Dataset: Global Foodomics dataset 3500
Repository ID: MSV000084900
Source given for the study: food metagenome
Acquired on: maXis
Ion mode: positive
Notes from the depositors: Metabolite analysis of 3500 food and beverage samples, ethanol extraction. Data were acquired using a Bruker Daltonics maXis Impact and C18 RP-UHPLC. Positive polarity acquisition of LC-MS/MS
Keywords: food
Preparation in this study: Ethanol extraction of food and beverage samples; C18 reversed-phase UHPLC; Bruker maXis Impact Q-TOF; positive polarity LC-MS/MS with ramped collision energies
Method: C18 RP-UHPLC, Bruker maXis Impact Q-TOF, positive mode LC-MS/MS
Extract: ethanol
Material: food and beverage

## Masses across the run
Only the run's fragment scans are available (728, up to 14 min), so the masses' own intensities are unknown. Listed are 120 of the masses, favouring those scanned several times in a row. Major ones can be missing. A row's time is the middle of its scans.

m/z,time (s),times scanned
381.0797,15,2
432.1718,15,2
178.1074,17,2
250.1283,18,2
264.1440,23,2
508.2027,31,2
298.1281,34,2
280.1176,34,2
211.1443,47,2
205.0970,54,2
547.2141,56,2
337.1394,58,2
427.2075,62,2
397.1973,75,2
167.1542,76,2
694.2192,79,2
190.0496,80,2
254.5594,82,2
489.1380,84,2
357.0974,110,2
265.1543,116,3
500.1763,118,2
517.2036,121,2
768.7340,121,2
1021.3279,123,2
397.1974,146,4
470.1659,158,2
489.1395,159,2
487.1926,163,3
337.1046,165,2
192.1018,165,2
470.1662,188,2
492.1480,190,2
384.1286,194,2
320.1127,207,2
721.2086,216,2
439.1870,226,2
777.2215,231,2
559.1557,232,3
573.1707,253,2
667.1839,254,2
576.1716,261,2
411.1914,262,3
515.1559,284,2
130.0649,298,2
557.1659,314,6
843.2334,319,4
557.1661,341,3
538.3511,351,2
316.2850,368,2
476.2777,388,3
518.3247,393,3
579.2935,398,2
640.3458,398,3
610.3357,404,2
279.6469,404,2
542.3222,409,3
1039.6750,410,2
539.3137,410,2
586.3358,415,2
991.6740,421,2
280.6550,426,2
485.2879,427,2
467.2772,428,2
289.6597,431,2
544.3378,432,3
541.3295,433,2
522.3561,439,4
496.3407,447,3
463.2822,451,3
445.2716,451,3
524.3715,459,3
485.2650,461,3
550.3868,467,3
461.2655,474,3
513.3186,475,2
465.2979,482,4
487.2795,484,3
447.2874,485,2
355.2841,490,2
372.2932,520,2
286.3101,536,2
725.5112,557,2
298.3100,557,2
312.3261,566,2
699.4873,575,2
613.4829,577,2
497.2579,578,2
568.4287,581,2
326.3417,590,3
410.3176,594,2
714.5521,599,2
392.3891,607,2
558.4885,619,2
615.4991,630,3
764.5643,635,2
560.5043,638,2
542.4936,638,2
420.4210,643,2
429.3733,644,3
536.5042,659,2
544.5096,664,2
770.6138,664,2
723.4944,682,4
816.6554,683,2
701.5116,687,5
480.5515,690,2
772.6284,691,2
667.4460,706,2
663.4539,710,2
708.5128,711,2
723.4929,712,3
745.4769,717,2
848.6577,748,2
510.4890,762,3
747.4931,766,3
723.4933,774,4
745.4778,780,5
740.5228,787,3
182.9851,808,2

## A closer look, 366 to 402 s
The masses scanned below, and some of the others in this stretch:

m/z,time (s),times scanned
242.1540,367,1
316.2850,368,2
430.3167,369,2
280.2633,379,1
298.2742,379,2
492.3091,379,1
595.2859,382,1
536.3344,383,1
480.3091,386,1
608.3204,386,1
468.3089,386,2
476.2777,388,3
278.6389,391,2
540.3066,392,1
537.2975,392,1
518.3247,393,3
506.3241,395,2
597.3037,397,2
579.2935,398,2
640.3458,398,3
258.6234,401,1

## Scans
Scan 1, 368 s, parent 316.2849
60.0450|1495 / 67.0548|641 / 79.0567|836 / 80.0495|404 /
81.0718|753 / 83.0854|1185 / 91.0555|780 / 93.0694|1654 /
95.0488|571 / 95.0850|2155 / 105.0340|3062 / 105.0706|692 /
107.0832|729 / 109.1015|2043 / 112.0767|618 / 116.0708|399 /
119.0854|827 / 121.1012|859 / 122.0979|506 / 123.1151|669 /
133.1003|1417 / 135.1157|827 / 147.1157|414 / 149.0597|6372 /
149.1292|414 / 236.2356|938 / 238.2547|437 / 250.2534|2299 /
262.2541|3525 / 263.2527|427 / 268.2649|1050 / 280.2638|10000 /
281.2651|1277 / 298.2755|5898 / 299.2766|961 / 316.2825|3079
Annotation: Likely formula C18H37NO3 ([M+H]+, ion C18H38NO3+).
Fragment ions: 60.0450: C2H6NO+; 67.0548: C5H7+; 80.0495: C5H6N+; 83.0854: C6H11+; 93.0694: C7H9+; 95.0488: C6H7O+; 95.0850: C7H11+; 105.0706: C8H9+; 109.1015: C8H13+; 119.0854: C9H11+; 121.1012: C9H13+; 133.1003: C10H13+; 250.2534: C17H32N+; 262.2541: C18H32N+ (loss of 3 H2O); 268.2649: C17H34NO+ (loss of CH4O2); 280.2638: C18H34NO+ (loss of 2 H2O); 298.2755: C18H36NO2+ (loss of H2O); 316.2825: precursor
Structure candidates for C18H37NO3 [M+H]+, most likely first: Prosopine, CC(O)CCCCCCCCCCC1CCC(O)C(CO)N1: 0.16; something else: 0.84

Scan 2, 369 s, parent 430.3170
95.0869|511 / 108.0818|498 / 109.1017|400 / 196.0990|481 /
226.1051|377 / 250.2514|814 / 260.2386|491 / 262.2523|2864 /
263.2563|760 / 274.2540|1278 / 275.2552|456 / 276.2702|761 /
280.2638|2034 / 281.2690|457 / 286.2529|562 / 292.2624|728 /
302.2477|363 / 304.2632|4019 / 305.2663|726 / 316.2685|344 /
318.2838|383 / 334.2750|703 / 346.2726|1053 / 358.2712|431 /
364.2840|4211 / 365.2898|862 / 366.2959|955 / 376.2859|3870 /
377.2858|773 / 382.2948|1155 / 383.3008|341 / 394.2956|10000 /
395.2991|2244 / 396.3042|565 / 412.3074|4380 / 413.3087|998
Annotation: Tentative composition C23H44NO6+.
Fragment ions: 109.1017: C8H13+; 262.2523: C18H32N+; 276.2702: C19H34N+; 280.2638: C18H34NO+; 286.2529: C20H32N+; 292.2624: C19H34NO+; 304.2632: C20H34NO+; 334.2750: C21H36NO2+; 346.2726: C22H36NO2+; 364.2840: C22H38NO3+; 376.2859: C23H38NO3+ (loss of 3 H2O); 382.2948: C22H40NO4+ (loss of CH4O2); 394.2956: C23H40NO4+ (loss of 2 H2O); 412.3074: C23H42NO5+ (loss of H2O)

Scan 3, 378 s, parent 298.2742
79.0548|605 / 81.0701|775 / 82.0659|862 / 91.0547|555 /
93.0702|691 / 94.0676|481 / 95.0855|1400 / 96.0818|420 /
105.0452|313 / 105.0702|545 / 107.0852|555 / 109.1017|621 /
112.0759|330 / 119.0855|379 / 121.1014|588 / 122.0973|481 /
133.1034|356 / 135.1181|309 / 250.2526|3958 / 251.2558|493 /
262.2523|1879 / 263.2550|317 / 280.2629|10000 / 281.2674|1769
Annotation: A weak lead: SPB 18:2;O2, C18H35NO2, [M+H]+.
Fragment ions: 79.0548: C6H7+; 81.0701: C6H9+; 82.0659: C5H8N+; 91.0547: C7H7+; 93.0702: C7H9+; 95.0855: C7H11+; 105.0702: C8H9+; 107.0852: C8H11+; 109.1017: C8H13+; 121.1014: C9H13+; 122.0973: C8H12N+; 250.2526: C17H32N+ (loss of CH4O2); 262.2523: C18H32N+ (loss of 2 H2O); 280.2629: C18H34NO+ (loss of H2O)

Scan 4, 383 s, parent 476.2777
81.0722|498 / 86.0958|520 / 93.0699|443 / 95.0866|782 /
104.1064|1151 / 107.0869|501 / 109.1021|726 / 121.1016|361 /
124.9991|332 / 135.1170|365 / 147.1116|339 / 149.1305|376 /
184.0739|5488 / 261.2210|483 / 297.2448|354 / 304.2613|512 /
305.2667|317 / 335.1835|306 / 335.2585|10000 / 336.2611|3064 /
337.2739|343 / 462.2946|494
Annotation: Composition C23H43NO7P+; not identified further. Likely class: Glycerophospholipids.
Fragment ions: 86.0958: C5H12N+; 93.0699: C7H9+; 104.1064: C5H14NO+; 109.1021: C8H13+; 184.0739: C5H15NO4P+; 261.2210: C18H29O+; 335.2585: C21H35O3+

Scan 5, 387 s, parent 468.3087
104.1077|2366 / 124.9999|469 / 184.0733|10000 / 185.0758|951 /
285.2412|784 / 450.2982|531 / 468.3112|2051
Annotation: [M+H]+ of LPC 14:0, C22H46NO7P (rule-based lipid annotation). The spectrum gives chain length, not branching or attachment site.
Fragment ions: 104.1077: C5H14NO+; 124.9999: C2H6O4P+; 184.0733: C5H15NO4P+; 285.2412: C17H33O3+; 450.2982: C22H45NO6P+ (loss of H2O); 468.3112: precursor

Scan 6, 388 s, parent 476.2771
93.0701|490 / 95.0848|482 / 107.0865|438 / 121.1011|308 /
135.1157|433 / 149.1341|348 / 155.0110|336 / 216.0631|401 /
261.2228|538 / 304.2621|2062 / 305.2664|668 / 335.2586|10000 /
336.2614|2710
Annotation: [M+H]+ of LPE 18:3, C23H42NO7P (rule-based lipid annotation).
Fragment ions: 93.0701: C7H9+; 95.0848: C7H11+; 216.0631: C5H15NO6P+; 261.2228: C18H29O+; 304.2621: C20H34NO+; 335.2586: C21H35O3+

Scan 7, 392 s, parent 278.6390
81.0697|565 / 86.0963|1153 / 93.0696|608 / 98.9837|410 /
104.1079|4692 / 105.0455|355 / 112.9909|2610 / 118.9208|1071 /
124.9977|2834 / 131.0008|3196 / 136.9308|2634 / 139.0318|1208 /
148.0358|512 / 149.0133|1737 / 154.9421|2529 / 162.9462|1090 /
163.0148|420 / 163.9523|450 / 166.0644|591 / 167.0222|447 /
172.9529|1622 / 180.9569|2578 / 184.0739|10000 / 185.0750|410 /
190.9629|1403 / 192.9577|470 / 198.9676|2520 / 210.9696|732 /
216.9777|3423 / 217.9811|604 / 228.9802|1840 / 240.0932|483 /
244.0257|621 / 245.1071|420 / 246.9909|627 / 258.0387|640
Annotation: Unassigned.

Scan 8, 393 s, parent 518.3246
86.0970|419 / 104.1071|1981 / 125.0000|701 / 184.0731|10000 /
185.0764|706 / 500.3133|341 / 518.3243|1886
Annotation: Lipid: LPC 18:3 (C26H48NO7P, [M+H]+).
Fragment ions: 86.0970: C5H12N+; 104.1071: C5H14NO+; 125.0000: C2H6O4P+; 184.0731: C5H15NO4P+; 518.3243: precursor

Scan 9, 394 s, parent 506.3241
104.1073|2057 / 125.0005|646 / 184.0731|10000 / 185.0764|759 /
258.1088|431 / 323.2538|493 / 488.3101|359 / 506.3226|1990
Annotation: Level 3: LPC 17:2 | C25H48NO7P | [M+H]+. Double-bond position and branching are not determined.
Fragment ions: 104.1073: C5H14NO+; 125.0005: C2H6O4P+; 184.0731: C5H15NO4P+; 258.1088: C8H21NO6P+; 506.3226: precursor

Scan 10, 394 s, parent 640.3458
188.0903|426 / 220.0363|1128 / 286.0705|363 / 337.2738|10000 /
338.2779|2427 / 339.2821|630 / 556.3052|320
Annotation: Likely formula C29H54NO12P ([M+H]+, ion C29H55NO12P+). Likely class: Glycerophospholipids.
Fragment ions: 220.0363: C7H11NO5P+; 337.2738: C21H37O3+
Structure candidates for C29H54NO12P [M+H]+, most likely first: CCCCCC=CCC=CCCCCCCCC(=O)OC(CO)COP(=O)(O)OCCNCC1(O)OCC(O)C(O)C1O: 0.19; CCCCCC=CCC=CCCCCCCCC(=O)OCC(O)COP(=O)(O)OCCNCC1(O)OCC(O)C(O)C1O: 0.18; something else: 0.63

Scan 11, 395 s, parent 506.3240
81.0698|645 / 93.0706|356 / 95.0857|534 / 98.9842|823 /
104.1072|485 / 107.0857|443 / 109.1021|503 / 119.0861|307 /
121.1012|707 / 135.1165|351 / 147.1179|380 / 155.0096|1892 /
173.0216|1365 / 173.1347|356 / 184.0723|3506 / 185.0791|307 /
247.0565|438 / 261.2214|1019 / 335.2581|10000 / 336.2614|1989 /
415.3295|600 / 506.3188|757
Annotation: Fragments are those of a lysophosphatidylcholine. Mass fits LPC 17:2, C25H48NO7P, as [M+H]+.
Fragment ions: 81.0698: C6H9+; 95.0857: C7H11+; 98.9842: H4O4P+; 104.1072: C5H14NO+; 107.0857: C8H11+; 109.1021: C8H13+; 121.1012: C9H13+; 155.0096: C3H8O5P+; 173.0216: C3H10O6P+; 184.0723: C5H15NO4P+; 261.2214: C18H29O+; 335.2581: C21H35O3+; 506.3188: precursor

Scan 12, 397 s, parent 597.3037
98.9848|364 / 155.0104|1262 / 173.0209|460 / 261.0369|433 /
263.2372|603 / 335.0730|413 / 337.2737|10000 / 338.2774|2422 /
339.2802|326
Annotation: A weak lead: LPI 18:2, C27H49O12P, [M+H]+.
Fragment ions: 155.0104: C3H8O5P+; 173.0209: C3H10O6P+; 261.0369: C6H14O9P+; 263.2372: C18H31O+; 335.0730: C9H20O11P+; 337.2737: C21H37O3+

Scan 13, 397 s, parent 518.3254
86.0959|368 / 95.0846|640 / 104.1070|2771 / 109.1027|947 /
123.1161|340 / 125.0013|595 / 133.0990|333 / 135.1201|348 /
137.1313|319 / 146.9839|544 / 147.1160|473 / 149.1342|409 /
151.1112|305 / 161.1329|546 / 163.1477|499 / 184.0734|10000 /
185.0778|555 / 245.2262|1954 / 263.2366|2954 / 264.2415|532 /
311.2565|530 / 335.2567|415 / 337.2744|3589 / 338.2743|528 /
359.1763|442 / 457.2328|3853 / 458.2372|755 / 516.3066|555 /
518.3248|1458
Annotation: A weak lead: LPC 18:3, C26H48NO7P, [M+H]+.
Fragment ions: 95.0846: C7H11+; 104.1070: C5H14NO+; 146.9839: C4H4O4P+; 147.1160: C11H15+; 161.1329: C12H17+; 163.1477: C12H19+; 184.0734: C5H15NO4P+; 245.2262: C18H29+; 263.2366: C18H31O+; 311.2565: C19H35O3+; 335.2567: C21H35O3+; 337.2744: C21H37O3+; 518.3248: precursor

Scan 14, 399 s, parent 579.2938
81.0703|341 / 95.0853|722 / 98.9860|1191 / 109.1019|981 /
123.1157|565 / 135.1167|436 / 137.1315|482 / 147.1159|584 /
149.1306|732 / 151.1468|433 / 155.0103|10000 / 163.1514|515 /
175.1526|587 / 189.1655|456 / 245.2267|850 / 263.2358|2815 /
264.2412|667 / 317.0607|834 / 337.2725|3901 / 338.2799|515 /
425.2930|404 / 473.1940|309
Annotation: Elutes with scan 12, and the two masses fit one molecule, C27H49O12P, as [M+H]+ there and [M+H-H2O]+ here. The ion is then C27H48O11P+.
Fragment ions: 95.0853: C7H11+; 109.1019: C8H13+; 135.1167: C10H15+; 147.1159: C11H15+; 155.0103: C3H8O5P+; 245.2267: C18H29+; 263.2358: C18H31O+; 337.2725: C21H37O3+

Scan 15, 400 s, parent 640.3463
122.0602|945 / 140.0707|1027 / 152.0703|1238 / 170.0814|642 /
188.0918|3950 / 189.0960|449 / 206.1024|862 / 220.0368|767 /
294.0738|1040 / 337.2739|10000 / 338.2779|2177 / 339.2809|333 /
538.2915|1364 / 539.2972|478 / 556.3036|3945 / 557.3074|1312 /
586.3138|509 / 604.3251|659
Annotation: Likely formula C29H54NO12P ([M+H]+, ion C29H55NO12P+). Likely class: Glycerophospholipids.
Fragment ions: 122.0602: C7H8NO+; 140.0707: C7H10NO2+; 152.0703: C8H10NO2+; 170.0814: C8H12NO3+; 188.0918: C8H14NO4+; 206.1024: C8H16NO5+; 220.0368: C7H11NO5P+; 294.0738: C10H17NO7P+; 337.2739: C21H37O3+; 538.2915: C28H45NO7P+; 556.3036: C28H47NO8P+; 586.3138: C29H49NO9P+ (loss of 3 H2O); 604.3251: C29H51NO10P+ (loss of 2 H2O)
Structure candidates for C29H54NO12P [M+H]+, most likely first: CCCCCC=CCC=CCCCCCCCC(=O)OCC(O)COP(=O)(O)OCCNCC1(O)OCC(O)C(O)C1O: 0.44; CCCCCC=CCC=CCCCCCCCC(=O)OC(CO)COP(=O)(O)OCCNCC1(O)OCC(O)C(O)C1O: 0.27; Hexosyl LPE 18:2, CCCCCC=CCC=CCCCCCCCC(=O)OC(CO)COP(=O)(O)OCCNC1OC(CO)C(O)C(O)C1O: 0.06; something else: 0.23

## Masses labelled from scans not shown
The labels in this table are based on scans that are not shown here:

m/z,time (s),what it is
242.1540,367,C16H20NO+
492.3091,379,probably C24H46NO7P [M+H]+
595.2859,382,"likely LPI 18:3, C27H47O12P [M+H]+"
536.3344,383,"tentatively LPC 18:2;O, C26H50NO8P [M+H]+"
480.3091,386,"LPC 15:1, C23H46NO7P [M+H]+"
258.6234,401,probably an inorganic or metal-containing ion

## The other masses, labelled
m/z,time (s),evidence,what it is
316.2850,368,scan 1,probably C18H37NO3 [M+H]+
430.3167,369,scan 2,tentatively C23H44NO6+
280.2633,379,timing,probably [M+H-H2O]+ of the molecule that gives 298.2742 (tentatively SPB 18:2;O2)
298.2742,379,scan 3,"tentatively SPB 18:2;O2, C18H35NO2 [M+H]+"
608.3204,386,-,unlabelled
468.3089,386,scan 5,"LPC 14:0, C22H46NO7P [M+H]+"
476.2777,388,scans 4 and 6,"LPE 18:3, C23H42NO7P [M+H]+"
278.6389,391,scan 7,unlabelled
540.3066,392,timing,probably [M+Na]+ of the molecule that gives 518.3247 (LPC 18:3)
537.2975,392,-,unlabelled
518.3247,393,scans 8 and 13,"LPC 18:3, C26H48NO7P [M+H]+"
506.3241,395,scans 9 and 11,"LPC 17:2, C25H48NO7P [M+H]+"
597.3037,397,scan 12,"tentatively LPI 18:2, C27H49O12P [M+H]+"
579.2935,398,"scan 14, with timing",probably [M+H-H2O]+ of the molecule that gives 597.3037 (tentatively LPI 18:2)
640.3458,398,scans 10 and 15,probably C29H54NO12P [M+H]+

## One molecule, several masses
- At 379 s, 2 masses probably come from one molecule, tentatively SPB 18:2;O2 (C18H35NO2): 298.2742 [M+H]+ and 280.2633 [M+H-H2O]+.
- At 393 s, 2 masses probably come from one molecule, LPC 18:3 (C26H48NO7P): 518.3247 [M+H]+ and 540.3066 [M+Na]+.
- At 397 s, 2 masses probably come from one molecule, tentatively LPI 18:2 (C27H49O12P): 597.3037 [M+H]+ and 579.2935 [M+H-H2O]+.